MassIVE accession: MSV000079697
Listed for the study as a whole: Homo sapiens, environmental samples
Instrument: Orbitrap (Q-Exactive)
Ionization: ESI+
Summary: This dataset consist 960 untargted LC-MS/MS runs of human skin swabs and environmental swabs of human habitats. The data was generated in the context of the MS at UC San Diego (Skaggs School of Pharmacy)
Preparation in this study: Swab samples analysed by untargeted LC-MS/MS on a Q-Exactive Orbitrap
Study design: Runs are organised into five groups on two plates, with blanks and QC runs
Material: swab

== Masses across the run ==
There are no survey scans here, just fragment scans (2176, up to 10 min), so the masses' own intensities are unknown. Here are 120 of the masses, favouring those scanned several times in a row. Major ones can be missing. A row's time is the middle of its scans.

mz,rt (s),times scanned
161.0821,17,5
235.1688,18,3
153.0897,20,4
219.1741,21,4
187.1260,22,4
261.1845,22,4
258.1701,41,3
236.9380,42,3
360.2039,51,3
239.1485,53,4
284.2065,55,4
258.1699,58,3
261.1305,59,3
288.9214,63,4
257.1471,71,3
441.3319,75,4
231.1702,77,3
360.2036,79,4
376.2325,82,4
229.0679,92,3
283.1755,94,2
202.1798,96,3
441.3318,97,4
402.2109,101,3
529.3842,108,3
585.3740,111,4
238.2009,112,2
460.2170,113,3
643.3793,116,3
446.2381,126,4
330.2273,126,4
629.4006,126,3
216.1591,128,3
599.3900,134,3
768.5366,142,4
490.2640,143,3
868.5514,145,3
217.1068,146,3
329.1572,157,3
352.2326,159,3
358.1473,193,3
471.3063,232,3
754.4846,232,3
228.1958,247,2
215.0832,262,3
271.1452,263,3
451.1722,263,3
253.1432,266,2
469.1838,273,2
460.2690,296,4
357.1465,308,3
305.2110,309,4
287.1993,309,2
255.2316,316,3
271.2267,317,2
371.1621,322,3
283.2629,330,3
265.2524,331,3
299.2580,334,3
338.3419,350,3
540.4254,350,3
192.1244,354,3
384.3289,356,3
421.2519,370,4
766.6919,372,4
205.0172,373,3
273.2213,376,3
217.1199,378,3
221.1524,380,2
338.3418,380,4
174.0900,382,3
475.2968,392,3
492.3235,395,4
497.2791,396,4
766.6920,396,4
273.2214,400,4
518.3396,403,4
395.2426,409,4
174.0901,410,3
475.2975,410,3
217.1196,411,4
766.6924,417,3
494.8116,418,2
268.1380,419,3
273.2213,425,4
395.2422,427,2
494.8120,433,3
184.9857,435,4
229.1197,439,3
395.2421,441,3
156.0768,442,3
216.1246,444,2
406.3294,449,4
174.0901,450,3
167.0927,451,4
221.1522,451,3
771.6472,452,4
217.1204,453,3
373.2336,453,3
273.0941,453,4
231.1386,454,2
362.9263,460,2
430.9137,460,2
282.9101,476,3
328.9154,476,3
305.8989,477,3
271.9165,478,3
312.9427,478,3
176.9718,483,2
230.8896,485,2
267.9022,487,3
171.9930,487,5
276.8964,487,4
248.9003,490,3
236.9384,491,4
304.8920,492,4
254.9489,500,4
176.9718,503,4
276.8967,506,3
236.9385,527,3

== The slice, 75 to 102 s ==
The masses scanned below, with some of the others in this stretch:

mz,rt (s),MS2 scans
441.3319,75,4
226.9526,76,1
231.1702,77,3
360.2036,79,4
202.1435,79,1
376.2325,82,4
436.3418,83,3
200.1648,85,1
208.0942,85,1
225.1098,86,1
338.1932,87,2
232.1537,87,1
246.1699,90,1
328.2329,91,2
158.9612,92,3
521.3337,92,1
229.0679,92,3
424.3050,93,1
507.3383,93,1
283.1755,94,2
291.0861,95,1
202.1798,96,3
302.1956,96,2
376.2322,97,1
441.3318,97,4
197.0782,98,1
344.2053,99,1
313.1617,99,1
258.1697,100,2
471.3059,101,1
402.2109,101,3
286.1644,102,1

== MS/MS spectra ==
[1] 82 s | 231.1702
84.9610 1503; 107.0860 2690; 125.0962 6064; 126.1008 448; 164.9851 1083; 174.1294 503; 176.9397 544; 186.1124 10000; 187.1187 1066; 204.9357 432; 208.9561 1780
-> Ion formula probably C11H23N2O3+.
Fragment ions:
107.0860 C8H11+
125.0962 C8H13O+
186.1124 C9H16NO3+ loss of C2H7N

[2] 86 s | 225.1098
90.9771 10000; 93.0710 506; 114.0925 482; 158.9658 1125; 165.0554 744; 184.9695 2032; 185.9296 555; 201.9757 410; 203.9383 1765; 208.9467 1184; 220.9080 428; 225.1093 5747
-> Ion formula probably C10H18NaO4+. This scan alone may not settle the call. Much of the strong signal is not assigned to this ion.

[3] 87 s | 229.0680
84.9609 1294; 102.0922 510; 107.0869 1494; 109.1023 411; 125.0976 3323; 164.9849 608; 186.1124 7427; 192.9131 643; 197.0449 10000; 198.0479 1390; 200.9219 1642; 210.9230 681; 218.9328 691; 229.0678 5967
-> Ion formula probably C8H14NaO6+. The call may need more than this one scan.

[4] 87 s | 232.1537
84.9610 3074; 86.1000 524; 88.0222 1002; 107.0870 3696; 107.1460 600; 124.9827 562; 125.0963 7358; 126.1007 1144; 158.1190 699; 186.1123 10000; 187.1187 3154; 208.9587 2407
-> Ion formula probably C11H22NO4+.
Fragment ions:
125.0963 C8H13O+
186.1123 C9H16NO3+ loss of C2H6O

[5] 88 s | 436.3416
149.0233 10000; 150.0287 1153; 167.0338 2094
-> C26H46NO4+; most likely C26H42O4 as [M+NH4]+. No structure assigned. Class: Benzene and substituted derivatives.
Chance of each structure for C26H42O4 [M+NH4]+:
0.10 Dinonyl phthalate, CCCCCCCCCOC(=O)c1ccccc1C(=O)OCCCCCCCCC
0.03 dinonan-2-yl benzene-1,3-dicarboxylate, CCCCCCCC(C)OC(=O)c1cccc(C(=O)OC(C)CCCCCCC)c1
0.03 Di(2,6-dimethyl-4-heptyl) phthalate, CC(C)CC(CC(C)C)OC(=O)c1ccccc1C(=O)OC(CC(C)C)CC(C)C
0.84 none of these
Fragment ions:
149.0233 C8H5O3+
167.0338 C8H7O4+

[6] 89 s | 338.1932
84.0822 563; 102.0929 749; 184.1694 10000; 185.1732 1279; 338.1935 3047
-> [M+Na]+ of C16H29NO5; a weak lead is COC(=O)CCC(=O)OCCN1C(C)(C)CC(O)CC1(C)C or something close to it. This ion alone may not settle the call.
Fragment ions:
184.1694 C11H22NO+
338.1935 precursor

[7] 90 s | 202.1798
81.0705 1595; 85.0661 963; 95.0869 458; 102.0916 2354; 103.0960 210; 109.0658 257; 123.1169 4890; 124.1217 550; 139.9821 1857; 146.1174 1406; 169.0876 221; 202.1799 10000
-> Ion formula C11H24NO2+; adduct and structure open. This scan alone may not settle the call.
Fragment ions:
81.0705 C6H9+
109.0658 C7H9O+
123.1169 C9H15+
202.1799 precursor

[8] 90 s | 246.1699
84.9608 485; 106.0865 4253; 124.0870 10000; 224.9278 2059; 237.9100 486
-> Ion formula C12H24NO4+; adduct and structure open. This scan alone may not settle the call.

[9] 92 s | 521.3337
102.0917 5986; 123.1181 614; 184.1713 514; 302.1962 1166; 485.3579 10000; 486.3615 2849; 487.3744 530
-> Mass differences fit HCl to 485.3579. By mass alone: 102.0917 C5H12NO+.

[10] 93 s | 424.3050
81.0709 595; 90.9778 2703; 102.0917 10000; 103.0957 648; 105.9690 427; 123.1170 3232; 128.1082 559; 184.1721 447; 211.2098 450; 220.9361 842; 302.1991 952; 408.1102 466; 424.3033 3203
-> Ion formula probably C24H42NO5+. This ion alone may not settle the call.
Fragment ions:
81.0709 C6H9+
102.0917 C5H12NO+
123.1170 C9H15+
128.1082 C7H14NO+
424.3033 precursor

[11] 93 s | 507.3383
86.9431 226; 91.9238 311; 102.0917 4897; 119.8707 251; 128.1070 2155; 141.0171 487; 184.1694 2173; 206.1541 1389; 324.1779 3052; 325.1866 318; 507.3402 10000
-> Ion formula probably C26H48N2NaO6+.
Chance of each structure for C26H48N2O6 [M+Na]+:
0.46 CC1(C)CC(OC(=O)CCC(=O)OC2CC(C)(C)N(CCO)C(C)(C)C2)CC(C)(C)N1CCO
0.54 none of these
Fragment ions:
102.0917 C5H12NO+
128.1070 C7H14NO+
141.0171 C4H6NaO4+
184.1694 C11H22NO+
206.1541 C13H20NO+
324.1779 C15H27NNaO5+
507.3402 precursor

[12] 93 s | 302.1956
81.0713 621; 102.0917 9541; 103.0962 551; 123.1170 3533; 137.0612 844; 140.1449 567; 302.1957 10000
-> Ion formula probably C15H28NO5+. This scan alone may not settle the call.
Fragment ions:
102.0917 C5H12NO+
123.1170 C9H15+
302.1957 precursor

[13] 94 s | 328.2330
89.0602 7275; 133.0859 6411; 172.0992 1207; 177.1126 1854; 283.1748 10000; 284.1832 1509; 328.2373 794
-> [M+NH4]+ of C14H30O7; best candidate, uncertain: CCOCCOCCOCCOCCOCCOCCO. Class: Organooxygen compounds.
Chance of each structure for C14H30O7 [M+NH4]+:
0.62 CCOCCOCCOCCOCCOCCOCCO
0.38 none of these
Fragment ions:
89.0602 C4H9O2+
133.0859 C6H13O3+
177.1126 C8H17O4+
283.1748 C12H27O7+ loss of C2H7N
328.2373 precursor

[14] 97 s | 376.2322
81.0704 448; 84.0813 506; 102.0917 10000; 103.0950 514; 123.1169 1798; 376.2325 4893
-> Formula candidates: C18H34NO7+, score 0.82. If C18H34NO7+: assigned product ions: 123.1169 C9H15+, 81.0704 C6H9+.

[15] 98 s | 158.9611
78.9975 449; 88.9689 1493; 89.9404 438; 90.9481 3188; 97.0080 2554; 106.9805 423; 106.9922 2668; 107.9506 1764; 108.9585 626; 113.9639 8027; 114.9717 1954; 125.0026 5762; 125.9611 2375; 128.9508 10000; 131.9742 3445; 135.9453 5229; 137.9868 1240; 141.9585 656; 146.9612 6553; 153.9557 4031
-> Likely inorganic or metal-containing ion.

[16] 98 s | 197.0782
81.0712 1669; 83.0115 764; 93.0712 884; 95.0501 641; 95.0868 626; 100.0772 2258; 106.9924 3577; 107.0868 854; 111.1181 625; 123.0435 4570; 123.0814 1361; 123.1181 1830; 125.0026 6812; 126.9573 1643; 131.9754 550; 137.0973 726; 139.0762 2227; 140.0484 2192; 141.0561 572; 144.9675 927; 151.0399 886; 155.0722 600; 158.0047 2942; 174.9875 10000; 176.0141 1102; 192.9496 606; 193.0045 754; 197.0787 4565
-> Ion formula probably C8H14NaO4+. Much of the strong signal is not assigned to this ion.

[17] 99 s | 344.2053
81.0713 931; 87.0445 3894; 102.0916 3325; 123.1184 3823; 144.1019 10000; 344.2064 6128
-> Ion formula probably C17H30NO6+.
Chance of each structure for C17H29NO6 [M+H]+:
0.13 CC(=O)OCCN1C(C)(C)CC(OC(=O)CCC(=O)O)CC1(C)C (in silico)
0.87 none of these
Fragment ions:
87.0445 C4H7O2+
102.0916 C5H12NO+
144.1019 C7H14NO2+
344.2064 precursor

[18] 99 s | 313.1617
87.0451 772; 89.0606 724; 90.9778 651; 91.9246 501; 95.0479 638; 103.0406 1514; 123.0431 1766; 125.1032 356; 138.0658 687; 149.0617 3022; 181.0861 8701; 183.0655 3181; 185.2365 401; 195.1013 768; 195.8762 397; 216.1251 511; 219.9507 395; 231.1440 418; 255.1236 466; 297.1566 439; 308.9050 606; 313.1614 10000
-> Ion formula probably C14H26NaO6+. This scan alone may not settle the call. Much of the strong signal is not assigned to this ion.

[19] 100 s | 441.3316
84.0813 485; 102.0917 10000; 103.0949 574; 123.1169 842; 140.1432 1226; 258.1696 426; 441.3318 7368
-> C24H45N2O5+; most likely C24H44N2O5 as [M+H]+. No structure assigned. Class: Piperidines.
Chance of each structure for C24H44N2O5 [M+H]+:
0.16 CC1(C)CC(OC(=O)CCC(=O)OC2CC(C)(C)N(CCO)C(C)(C)C2)CC(C)(C)N1 (in silico)
0.84 none of these
Fragment ions:
84.0813 C5H10N+
102.0917 C5H12NO+
123.1169 C9H15+
140.1432 C9H18N+
441.3318 precursor

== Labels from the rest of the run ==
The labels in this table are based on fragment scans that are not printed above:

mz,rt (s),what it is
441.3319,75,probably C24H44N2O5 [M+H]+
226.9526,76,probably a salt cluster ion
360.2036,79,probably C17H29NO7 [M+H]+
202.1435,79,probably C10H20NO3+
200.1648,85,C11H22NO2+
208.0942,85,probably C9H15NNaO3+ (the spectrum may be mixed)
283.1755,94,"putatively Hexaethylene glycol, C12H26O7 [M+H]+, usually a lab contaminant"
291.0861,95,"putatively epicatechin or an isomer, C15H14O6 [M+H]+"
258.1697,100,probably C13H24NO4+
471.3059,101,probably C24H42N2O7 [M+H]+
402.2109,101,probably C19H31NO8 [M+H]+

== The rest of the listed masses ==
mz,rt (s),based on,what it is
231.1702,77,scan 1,tentatively C11H23N2O3+
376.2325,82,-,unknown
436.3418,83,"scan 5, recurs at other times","probably C26H42O4 [M+NH4]+ (perhaps background, or a peak's tail)"
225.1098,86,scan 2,tentatively C10H18NaO4+ (the spectrum may be mixed)
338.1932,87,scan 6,"tentatively COC(=O)CCC(=O)OCCN1C(C)(C)CC(O)CC1(C)C or an isomer, C16H29NO5 [M+Na]+, usually a lab contaminant"
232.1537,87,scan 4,tentatively C11H22NO4+
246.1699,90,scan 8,probably C12H24NO4+
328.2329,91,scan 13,"tentatively CCOCCOCCOCCOCCOCCOCCO, C14H30O7 [M+NH4]+, usually a lab contaminant"
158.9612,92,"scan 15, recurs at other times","probably an inorganic or metal-containing ion (perhaps background, or a peak's tail)"
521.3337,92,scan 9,unknown
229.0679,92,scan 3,tentatively C8H14NaO6+
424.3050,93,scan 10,tentatively C24H42NO5+
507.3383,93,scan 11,tentatively C26H48N2NaO6+
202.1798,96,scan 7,probably C11H24NO2+
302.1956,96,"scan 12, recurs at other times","tentatively C15H28NO5+ (perhaps background, or a peak's tail)"
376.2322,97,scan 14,unknown
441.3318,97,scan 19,probably C24H44N2O5 [M+H]+
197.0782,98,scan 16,tentatively C8H14NaO4+ (the spectrum may be mixed)
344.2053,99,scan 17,tentatively C17H30NO6+
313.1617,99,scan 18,tentatively C14H26NaO6+ (the spectrum may be mixed)
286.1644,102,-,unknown